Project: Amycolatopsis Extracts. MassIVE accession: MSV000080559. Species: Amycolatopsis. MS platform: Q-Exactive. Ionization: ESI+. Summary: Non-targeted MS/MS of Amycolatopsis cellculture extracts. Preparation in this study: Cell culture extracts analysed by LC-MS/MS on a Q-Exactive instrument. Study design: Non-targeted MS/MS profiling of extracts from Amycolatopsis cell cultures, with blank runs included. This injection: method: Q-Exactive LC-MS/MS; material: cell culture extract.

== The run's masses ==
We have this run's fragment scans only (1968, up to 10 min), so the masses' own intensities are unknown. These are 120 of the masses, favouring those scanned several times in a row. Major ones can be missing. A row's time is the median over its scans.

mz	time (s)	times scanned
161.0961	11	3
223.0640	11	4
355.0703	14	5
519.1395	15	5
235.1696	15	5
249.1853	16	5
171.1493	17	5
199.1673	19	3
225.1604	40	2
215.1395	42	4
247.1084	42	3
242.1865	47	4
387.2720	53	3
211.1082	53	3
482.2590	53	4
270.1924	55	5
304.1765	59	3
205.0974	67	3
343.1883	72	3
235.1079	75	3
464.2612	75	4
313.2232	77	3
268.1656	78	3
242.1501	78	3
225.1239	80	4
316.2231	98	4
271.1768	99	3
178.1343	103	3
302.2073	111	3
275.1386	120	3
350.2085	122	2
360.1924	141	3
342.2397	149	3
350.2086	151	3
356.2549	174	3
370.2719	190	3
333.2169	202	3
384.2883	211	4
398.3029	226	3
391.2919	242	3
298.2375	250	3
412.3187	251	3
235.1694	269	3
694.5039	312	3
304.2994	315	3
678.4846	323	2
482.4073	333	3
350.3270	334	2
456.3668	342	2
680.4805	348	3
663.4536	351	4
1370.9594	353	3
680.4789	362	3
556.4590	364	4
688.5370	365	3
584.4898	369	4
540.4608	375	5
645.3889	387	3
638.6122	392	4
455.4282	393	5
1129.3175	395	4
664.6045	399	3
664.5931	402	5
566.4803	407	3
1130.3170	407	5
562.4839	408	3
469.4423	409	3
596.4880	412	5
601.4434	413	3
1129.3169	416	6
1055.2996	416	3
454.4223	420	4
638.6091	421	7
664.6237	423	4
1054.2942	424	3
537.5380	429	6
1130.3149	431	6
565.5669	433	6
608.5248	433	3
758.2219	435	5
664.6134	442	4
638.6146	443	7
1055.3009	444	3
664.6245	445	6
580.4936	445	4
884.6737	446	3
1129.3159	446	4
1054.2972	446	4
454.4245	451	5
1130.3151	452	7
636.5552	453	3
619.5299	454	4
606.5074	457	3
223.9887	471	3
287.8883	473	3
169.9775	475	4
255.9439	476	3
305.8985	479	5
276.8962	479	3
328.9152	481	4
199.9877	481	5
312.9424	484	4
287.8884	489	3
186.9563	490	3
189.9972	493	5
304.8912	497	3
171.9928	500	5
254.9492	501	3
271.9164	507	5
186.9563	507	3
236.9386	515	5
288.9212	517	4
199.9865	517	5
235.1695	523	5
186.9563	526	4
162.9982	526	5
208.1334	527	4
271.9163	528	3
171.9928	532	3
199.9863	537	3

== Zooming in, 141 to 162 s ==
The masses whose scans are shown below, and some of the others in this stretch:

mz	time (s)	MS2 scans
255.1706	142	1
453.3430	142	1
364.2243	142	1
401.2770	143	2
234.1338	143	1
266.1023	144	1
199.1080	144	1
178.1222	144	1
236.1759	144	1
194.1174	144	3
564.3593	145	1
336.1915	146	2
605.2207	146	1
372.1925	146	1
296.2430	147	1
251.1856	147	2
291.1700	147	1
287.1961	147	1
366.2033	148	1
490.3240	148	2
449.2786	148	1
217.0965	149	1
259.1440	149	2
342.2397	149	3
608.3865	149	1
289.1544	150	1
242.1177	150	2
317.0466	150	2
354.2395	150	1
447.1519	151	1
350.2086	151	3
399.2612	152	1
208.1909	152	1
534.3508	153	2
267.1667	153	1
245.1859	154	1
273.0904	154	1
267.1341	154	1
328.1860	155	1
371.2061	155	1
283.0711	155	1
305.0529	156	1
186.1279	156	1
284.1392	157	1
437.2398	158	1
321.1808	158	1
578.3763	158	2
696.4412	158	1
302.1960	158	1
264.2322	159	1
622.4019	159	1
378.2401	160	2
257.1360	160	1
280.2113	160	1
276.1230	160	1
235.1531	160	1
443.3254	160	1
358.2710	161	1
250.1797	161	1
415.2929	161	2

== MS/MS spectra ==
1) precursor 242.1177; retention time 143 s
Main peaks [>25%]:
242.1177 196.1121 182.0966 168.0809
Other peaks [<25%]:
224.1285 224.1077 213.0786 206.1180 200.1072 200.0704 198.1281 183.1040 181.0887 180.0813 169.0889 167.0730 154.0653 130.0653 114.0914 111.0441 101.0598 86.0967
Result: Composition C15H16NO2+; not identified further.
Fragment ions: 242.1177 C15H16NO2+ (precursor) | 224.1077 C15H14NO+ | 200.1072 C13H14NO+ | 198.1281 C14H16N+ | 196.1121 C14H14N+ | 182.0966 C13H12N+ | 168.0809 C12H10N+ | 167.0730 C12H9N+• | 130.0653 C9H8N+

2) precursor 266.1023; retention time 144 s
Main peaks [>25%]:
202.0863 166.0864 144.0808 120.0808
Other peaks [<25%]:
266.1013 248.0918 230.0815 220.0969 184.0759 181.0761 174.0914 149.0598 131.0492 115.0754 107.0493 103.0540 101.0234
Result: [M+H]+ of C13H15NO5, probably N-succinyl-phenylalanine, O=C(O)CCC(=O)NC(Cc1ccccc1)C(=O)O. Likely class: Carboxylic acids and derivatives.
Ranked candidates for C13H15NO5 [M+H]+: 73% N-succinyl-phenylalanine, O=C(O)CCC(=O)NC(Cc1ccccc1)C(=O)O | 27% not listed
Fragment ions: 266.1013 C13H16NO5+ (precursor) | 248.0918 C13H14NO4+ | 230.0815 C13H12NO3+ | 220.0969 C12H14NO3+ | 202.0863 C12H12NO2+ | 166.0864 C9H12NO2+ | 144.0808 C10H10N+ | 131.0492 C9H7O+ | 120.0808 C8H10N+ phenylalanine immonium | 101.0234 C4H5O3+

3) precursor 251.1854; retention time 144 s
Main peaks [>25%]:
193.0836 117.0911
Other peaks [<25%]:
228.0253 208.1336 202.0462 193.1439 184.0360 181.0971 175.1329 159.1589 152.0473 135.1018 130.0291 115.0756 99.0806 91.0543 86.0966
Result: Candidate ion formulas, none certain: C12H27O5+ 0.50. If right, neutral C12H26O5, [M+H]+. Assuming C12H27O5+: assigned ions: 175.1329 C9H19O3+, 117.0911 C6H13O2+, 99.0806 C6H11O+. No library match.

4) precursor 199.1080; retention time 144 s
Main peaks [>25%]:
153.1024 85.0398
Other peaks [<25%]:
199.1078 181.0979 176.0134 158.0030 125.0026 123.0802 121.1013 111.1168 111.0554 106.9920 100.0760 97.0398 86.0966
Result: Likely formula C9H14N2O3 ([M+H]+, ion C9H15N2O3+). Likely class: Carboxylic acids and derivatives.
Ranked candidates for C9H14N2O3 [M+H]+: 25% 2-[(2-isocyanoacetyl)amino]-4-methylpentanoic acid, [C-]#[N+]CC(=O)NC(CC(C)C)C(=O)O | 7% 4-methyl-2-(2-oxo-1H-imidazol-3-yl)pentanoic acid, CC(C)CC(C(=O)O)n1cc[nH]c1=O | 68% not listed
Fragment ions: 199.1078 C9H15N2O3+ (precursor) | 153.1024 C8H13N2O+ | 111.1168 C8H15+ | 111.0554 C5H7N2O+ | 97.0398 C4H5N2O+ | 85.0398 C3H5N2O+

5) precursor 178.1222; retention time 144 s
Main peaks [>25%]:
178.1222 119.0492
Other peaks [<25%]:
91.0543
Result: Composition C11H16NO+; not identified further.
Fragment ions: 178.1222 C11H16NO+ (precursor) | 119.0492 C8H7O+ | 91.0543 C7H7+

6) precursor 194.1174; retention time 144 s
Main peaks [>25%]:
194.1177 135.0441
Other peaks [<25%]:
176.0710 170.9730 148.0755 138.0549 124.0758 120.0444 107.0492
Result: Composition C11H16NO2+; not identified further.
Ranked candidates for C11H16NO2 [M]+: 15% (4-carboxyphenyl)methyl-trimethylazanium, C[N+](C)(C)Cc1ccc(C(=O)O)cc1 | 7% C[N+](C)(C)CC(=O)c1ccc(O)cc1 (in silico) | 78% not listed
Fragment ions: 194.1177 C11H16NO2+ (precursor) | 135.0441 C8H7O2+ | 124.0758 C7H10NO+ | 107.0492 C7H7O+

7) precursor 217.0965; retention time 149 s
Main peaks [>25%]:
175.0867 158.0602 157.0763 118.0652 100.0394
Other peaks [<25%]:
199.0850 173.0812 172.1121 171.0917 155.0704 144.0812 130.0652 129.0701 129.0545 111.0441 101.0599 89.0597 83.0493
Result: [M+H]+ of C12H12N2O2, probably N-Acetyl-beta-oxotryptamine, CC(=O)NCC(=O)c1c[nH]c2ccccc12. Likely class: Indoles and derivatives.
Ranked candidates for C12H12N2O2 [M+H]+: 74% N-Acetyl-beta-oxotryptamine, CC(=O)NCC(=O)c1c[nH]c2ccccc12 | 26% not listed
Fragment ions: 175.0867 C10H11N2O+ | 171.0917 C11H11N2+ | 158.0602 C10H8NO+ | 157.0763 C10H9N2+ | 130.0652 C9H8N+ indolylmethyl (quinolinium) | 118.0652 C8H8N+ | 111.0441 C6H7O2+ | 100.0394 C4H6NO2+

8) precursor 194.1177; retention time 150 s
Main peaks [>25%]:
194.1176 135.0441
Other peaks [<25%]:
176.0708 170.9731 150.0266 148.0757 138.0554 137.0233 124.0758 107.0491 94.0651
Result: Composition C11H16NO2+; not identified further.
Ranked candidates: 14% isoproterenol, CC(C)NCC(O)c1ccc(O)c(O)c1 as [M+H-H2O]+ | 6% 2-phenyl-2-(propan-2-ylamino)acetic acid, CC(C)NC(C(=O)O)c1ccccc1 as [M+H]+ | 5% (4-carboxyphenyl)methyl-trimethylazanium, C[N+](C)(C)Cc1ccc(C(=O)O)cc1 as [M]+ | 4% 2-phenyl-2-(propylamino)acetic acid, CCCNC(C(=O)O)c1ccccc1 as [M+H]+ | 71% not listed
Fragment ions: 194.1176 C11H16NO2+ (precursor) | 148.0757 C9H10NO+ | 135.0441 C8H7O2+ | 124.0758 C7H10NO+ | 107.0491 C7H7O+

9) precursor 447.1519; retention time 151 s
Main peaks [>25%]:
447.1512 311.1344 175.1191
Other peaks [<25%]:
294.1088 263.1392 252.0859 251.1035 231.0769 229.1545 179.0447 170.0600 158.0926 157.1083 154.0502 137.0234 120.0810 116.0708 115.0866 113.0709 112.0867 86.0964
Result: By mass alone: 158.0926 C6H12N3O2+, 116.0708 C5H10NO2+. Candidate ion formulas, none certain: C20H23N4O8+ 0.31. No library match.

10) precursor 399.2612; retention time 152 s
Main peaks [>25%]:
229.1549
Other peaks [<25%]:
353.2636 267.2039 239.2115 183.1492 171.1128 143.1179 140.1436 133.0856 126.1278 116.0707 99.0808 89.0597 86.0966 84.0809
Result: Likely formula C19H34N4O5 ([M+H]+, ion C19H35N4O5+). Likely class: Polypeptides. A better scan would help confirm this.
Fragment ions: 239.2115 C14H27N2O+ | 229.1549 C11H21N2O3+ | 143.1179 C7H15N2O+ | 140.1436 C9H18N+ | 86.0966 C5H12N+

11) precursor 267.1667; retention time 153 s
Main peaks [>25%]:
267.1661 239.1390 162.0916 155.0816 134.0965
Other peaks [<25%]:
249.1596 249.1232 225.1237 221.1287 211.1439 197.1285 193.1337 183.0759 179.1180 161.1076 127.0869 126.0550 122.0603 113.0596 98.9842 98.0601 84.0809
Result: By mass alone: 84.0809 C5H10N+. No confident formula. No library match.

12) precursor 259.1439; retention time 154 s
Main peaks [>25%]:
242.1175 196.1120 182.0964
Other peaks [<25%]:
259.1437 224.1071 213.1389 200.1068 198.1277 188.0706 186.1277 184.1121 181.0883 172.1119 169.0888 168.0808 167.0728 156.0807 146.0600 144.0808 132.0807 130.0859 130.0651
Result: Tentatively CCCC1NC(C(=O)O)Cc2c1[nH]c1ccccc21 (C15H18N2O2, [M+H]+).
Ranked candidates for C15H18N2O2 [M+H]+: 53% CCCC1NC(C(=O)O)Cc2c1[nH]c1ccccc21 | 6% CCC1(C)NC(C(=O)O)Cc2c1[nH]c1ccccc21 | 3% CC(C)C1NC(C(=O)O)Cc2c1[nH]c1ccccc21 | 38% not listed
Fragment ions: 259.1437 C15H19N2O2+ (precursor) | 242.1175 C15H16NO2+ | 224.1071 C15H14NO+ | 196.1120 C14H14N+ | 188.0706 C11H10NO2+ | 186.1277 C13H16N+ | 182.0964 C13H12N+ | 168.0808 C12H10N+ | 146.0600 C9H8NO+ | 144.0808 C10H10N+ | 130.0651 C9H8N+

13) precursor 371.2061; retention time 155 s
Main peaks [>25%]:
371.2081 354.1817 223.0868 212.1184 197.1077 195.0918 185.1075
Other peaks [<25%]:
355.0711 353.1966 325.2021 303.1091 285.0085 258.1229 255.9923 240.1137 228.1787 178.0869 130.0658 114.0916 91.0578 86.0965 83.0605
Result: Likely formula C20H26N4O3 ([M+H]+, ion C20H27N4O3+). Likely class: Carboxylic acids and derivatives.
Fragment ions: 371.2081 C20H27N4O3+ (precursor) | 354.1817 C20H24N3O3+ | 353.1966 C20H25N4O2+ | 325.2021 C19H25N4O+ | 258.1229 C14H16N3O2+ | 240.1137 C14H14N3O+ | 223.0868 C14H11N2O+ | 212.1184 C13H14N3+ | 197.1077 C13H13N2+ | 195.0918 C13H11N2+ | 185.1075 C12H13N2+ | 178.0869 C10H12NO2+ | 130.0658 C9H8N+ | 114.0916 C6H12NO+ | 86.0965 C5H12N+ | 83.0605 C4H7N2+

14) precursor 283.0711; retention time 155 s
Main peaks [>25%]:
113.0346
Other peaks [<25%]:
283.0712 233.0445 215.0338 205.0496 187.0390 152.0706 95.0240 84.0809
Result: Candidate ion formulas, none certain: C15H11N2O4+ 0.73. If right, neutral C15H10N2O4, [M+H]+. Assuming C15H11N2O4+: fragments: 205.0496 C11H9O4+, 187.0390 C11H7O3+, 113.0346 C4H5N2O2+, 95.0240 C4H3N2O+. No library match.

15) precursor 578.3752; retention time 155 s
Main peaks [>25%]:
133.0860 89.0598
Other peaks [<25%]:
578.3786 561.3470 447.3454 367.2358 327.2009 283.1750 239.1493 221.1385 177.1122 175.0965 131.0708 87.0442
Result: Likely formula C25H52O13 ([M+NH4]+, ion C25H56NO13+). Likely class: Organooxygen compounds.
Fragment ions: 578.3786 C25H56NO13+ (precursor) | 561.3470 C25H53O13+ | 283.1750 C12H27O7+ | 221.1385 C10H21O5+ | 177.1122 C8H17O4+ | 175.0965 C8H15O4+ | 133.0860 C6H13O3+ | 131.0708 C6H11O3+ | 89.0598 C4H9O2+ | 87.0442 C4H7O2+

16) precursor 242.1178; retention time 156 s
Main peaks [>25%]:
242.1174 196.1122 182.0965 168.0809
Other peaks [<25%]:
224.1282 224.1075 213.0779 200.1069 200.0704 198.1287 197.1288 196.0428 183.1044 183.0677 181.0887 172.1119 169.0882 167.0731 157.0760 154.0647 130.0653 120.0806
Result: Appears at about the same time as scan 12, and the two masses fit one molecule, C15H18N2O2, as [M+H]+ there and [M+H-NH3]+ here. That would make the ion C15H16NO2+.
Fragment ions: 242.1174 C15H16NO2+ (precursor) | 224.1075 C15H14NO+ | 200.1069 C13H14NO+ | 198.1287 C14H16N+ | 196.1122 C14H14N+ | 182.0965 C13H12N+ | 168.0809 C12H10N+ | 167.0731 C12H9N+• | 130.0653 C9H8N+

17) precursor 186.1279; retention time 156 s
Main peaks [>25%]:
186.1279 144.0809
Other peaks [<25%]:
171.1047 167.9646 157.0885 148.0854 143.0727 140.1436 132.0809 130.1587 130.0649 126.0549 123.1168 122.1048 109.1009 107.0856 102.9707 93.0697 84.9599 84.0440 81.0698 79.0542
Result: Likely formula C13H15N ([M+H]+, ion C13H16N+).
Fragment ions: 186.1279 C13H16N+ (precursor) | 144.0809 C10H10N+

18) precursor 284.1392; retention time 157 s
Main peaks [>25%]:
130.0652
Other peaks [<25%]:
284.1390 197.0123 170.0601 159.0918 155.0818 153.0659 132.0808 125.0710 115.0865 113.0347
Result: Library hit: cyclo(L-Trp-L-Pro); C16H17N3O2; [M+H]+; O=C1NC(Cc2c[nH]c3ccccc23)C(=O)N2CCCC12. (Carboxylic acids and derivatives).
Fragment ions: 284.1390 C16H18N3O2+ (precursor) | 170.0601 C11H8NO+ | 159.0918 C10H11N2+ tryptophan immonium | 155.0818 C7H11N2O2+ | 153.0659 C7H9N2O2+ | 132.0808 C9H10N+ | 130.0652 C9H8N+ indolylmethyl (quinolinium) | 125.0710 C6H9N2O+ | 115.0865 C5H11N2O+

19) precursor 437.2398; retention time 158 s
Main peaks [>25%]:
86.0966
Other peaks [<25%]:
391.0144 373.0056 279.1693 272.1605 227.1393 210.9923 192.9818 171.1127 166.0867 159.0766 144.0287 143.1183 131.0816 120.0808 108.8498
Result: Likely formula C21H32N4O6 ([M+H]+, ion C21H33N4O6+). Likely class: Polypeptides.
Fragment ions: 279.1693 C15H23N2O3+ | 272.1605 C12H22N3O4+ | 227.1393 C11H19N2O3+ | 166.0867 C9H12NO2+ | 159.0766 C6H11N2O3+ | 131.0816 C5H11N2O2+ | 120.0808 C8H10N+ | 86.0966 C5H12N+

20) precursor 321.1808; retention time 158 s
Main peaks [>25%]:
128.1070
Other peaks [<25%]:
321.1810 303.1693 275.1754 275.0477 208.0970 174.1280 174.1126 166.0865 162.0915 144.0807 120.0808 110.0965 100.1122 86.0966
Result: Likely formula C17H24N2O4 ([M+H]+, ion C17H25N2O4+). Likely class: Carboxylic acids and derivatives.
Ranked candidates for C17H24N2O4 [M+H]+: 14% CC(=O)NC(CC(C)C)C(=O)NC(Cc1ccccc1)C(=O)O | 86% not listed
Fragment ions: 321.1810 C17H25N2O4+ (precursor) | 208.0970 C11H14NO3+ | 174.1280 C12H16N+ | 174.1126 C8H16NO3+ | 162.0915 C10H12NO+ | 128.1070 C7H14NO+ | 120.0808 C8H10N+ | 100.1122 C6H14N+ | 86.0966 C5H12N+

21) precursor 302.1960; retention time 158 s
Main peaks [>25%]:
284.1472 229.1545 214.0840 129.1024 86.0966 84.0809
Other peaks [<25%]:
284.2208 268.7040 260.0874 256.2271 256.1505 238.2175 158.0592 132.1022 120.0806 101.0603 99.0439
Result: By mass alone: 132.1022 C6H14NO2+, 129.1024 C6H13N2O+, 101.0603 C5H9O2+, 86.0966 C5H12N+, 84.0809 C5H10N+. Commonly read as 86.0966 (leucine or isoleucine immonium), 84.0809 (lysine or pipecolate immonium), though other structures fit. No confident formula. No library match.

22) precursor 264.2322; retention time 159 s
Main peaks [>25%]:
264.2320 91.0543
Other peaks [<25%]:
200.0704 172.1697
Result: Likely formula C17H29NO ([M+H]+, ion C17H30NO+). Likely class: Benzene and substituted derivatives.
Ranked candidates: 7% benzyl-dimethyl-[2-(4-methylpentoxy)ethyl]azanium, CC(C)CCCOCC[N+](C)(C)Cc1ccccc1 as [M]+ | 4% 10-(benzylamino)decan-1-ol, OCCCCCCCCCCNCc1ccccc1 as [M+H]+ | 89% not listed
Fragment ions: 264.2320 C17H30NO+ (precursor) | 172.1697 C10H22NO+ | 91.0543 C7H7+

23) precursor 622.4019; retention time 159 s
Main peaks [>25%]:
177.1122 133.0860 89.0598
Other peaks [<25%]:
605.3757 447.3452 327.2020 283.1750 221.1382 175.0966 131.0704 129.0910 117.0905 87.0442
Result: Likely formula C27H56O14 ([M+NH4]+, ion C27H60NO14+). Likely class: Organooxygen compounds.
Fragment ions: 177.1122 C8H17O4+ | 175.0966 C8H15O4+ | 133.0860 C6H13O3+ | 131.0704 C6H11O3+ | 89.0598 C4H9O2+ | 87.0442 C4H7O2+

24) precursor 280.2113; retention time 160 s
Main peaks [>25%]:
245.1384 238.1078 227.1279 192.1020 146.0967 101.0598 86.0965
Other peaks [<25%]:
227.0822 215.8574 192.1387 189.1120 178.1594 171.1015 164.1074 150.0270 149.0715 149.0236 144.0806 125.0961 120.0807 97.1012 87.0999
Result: By mass alone: 97.1012 C7H13+, 86.0965 C5H12N+. Commonly read as 86.0965 (leucine or isoleucine immonium), though other structures fit. No confident formula. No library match.

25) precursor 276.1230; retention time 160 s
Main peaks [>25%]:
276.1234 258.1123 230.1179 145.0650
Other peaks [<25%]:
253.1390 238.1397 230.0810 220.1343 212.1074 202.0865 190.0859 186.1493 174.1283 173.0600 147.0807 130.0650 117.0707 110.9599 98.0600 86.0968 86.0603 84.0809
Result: Likely formula C15H17NO4 ([M+H]+, ion C15H18NO4+).
Fragment ions: 276.1234 C15H18NO4+ (precursor) | 258.1123 C15H16NO3+ | 230.1179 C14H16NO2+ | 202.0865 C12H12NO2+ | 190.0859 C11H12NO2+ | 173.0600 C11H9O2+ | 145.0650 C10H9O+ | 98.0600 C5H8NO+ | 86.0603 C4H8NO+

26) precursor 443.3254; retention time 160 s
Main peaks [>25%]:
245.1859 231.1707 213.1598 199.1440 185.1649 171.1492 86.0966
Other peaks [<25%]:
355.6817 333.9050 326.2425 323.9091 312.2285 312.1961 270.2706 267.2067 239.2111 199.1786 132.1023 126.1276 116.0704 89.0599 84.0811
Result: Likely formula C22H42N4O5 ([M+H]+, ion C22H43N4O5+).
Fragment ions: 312.2285 C16H30N3O3+ | 245.1859 C12H25N2O3+ | 231.1707 C11H23N2O3+ | 213.1598 C11H21N2O2+ | 199.1440 C10H19N2O2+ | 185.1649 C10H21N2O+ | 171.1492 C9H19N2O+ | 132.1023 C6H14NO2+ | 86.0966 C5H12N+

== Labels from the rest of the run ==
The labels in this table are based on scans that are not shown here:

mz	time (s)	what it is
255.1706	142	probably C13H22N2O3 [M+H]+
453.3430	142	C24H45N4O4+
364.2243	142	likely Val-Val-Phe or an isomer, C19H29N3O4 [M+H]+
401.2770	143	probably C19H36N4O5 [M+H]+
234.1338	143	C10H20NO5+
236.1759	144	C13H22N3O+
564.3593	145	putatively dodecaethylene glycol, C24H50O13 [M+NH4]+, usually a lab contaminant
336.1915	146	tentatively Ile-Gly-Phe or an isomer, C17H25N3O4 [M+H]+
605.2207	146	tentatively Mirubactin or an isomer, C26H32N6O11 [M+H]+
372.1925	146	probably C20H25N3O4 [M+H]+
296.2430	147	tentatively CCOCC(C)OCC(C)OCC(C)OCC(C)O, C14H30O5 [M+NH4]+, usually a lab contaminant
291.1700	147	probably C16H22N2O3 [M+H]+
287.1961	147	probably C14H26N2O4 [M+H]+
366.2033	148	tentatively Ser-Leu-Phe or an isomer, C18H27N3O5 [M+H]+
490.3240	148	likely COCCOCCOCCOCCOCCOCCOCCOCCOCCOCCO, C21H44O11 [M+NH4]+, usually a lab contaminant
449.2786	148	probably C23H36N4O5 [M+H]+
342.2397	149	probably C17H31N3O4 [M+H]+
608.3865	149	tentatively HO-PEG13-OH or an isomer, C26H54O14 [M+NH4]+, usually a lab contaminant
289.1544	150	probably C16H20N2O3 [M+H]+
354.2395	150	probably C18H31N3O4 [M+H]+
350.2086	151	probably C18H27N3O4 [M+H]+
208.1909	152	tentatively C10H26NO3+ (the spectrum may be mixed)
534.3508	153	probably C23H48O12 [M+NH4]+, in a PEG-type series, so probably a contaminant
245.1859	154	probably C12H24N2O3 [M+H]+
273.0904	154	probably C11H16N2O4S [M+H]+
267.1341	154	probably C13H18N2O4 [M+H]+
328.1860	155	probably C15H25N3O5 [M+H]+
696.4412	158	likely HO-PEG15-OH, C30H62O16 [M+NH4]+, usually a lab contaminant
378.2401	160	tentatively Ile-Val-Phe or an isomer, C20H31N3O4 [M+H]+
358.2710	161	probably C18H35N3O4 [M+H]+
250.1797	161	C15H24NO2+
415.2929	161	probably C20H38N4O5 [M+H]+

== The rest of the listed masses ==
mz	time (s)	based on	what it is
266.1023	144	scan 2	likely N-succinyl-phenylalanine, C13H15NO5 [M+H]+
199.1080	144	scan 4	probably C9H14N2O3 [M+H]+
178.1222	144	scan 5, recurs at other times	C11H16NO+ (perhaps background, or a peak's tail)
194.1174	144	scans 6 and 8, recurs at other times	C11H16NO2+ (perhaps background, or a peak's tail)
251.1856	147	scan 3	not assigned
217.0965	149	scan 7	likely N-Acetyl-beta-oxotryptamine, C12H12N2O2 [M+H]+
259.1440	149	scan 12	tentatively CCCC1NC(C(=O)O)Cc2c1[nH]c1ccccc21, C15H18N2O2 [M+H]+
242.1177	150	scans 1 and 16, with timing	probably [M+H-NH3]+ of the molecule that gives 259.1440 (tentatively CCCC1NC(C(=O)O)Cc2c1[nH]c1ccccc21)
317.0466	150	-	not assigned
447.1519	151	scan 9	not assigned
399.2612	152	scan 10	probably C19H34N4O5 [M+H]+
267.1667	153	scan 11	not assigned
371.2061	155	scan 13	probably C20H26N4O3 [M+H]+
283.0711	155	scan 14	not assigned
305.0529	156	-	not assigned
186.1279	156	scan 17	probably C13H15N [M+H]+
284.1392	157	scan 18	putatively cyclo(L-Trp-L-Pro), C16H17N3O2 [M+H]+
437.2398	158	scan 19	probably C21H32N4O6 [M+H]+
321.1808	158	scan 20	probably C17H24N2O4 [M+H]+
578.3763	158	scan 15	probably C25H52O13 [M+NH4]+, in a PEG-type series, so probably a contaminant
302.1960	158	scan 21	not assigned
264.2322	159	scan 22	probably C17H29NO [M+H]+
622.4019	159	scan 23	probably C27H56O14 [M+NH4]+, in a PEG-type series, so probably a contaminant
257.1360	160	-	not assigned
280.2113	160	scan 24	not assigned
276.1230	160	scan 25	probably C15H17NO4 [M+H]+
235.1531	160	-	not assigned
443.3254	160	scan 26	probably C22H42N4O5 [M+H]+

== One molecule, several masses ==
- At 149 s, 2 masses probably come from one molecule, tentatively CCCC1NC(C(=O)O)Cc2c1[nH]c1ccccc21 (C15H18N2O2): 259.1440 [M+H]+ and 242.1177 [M+H-NH3]+.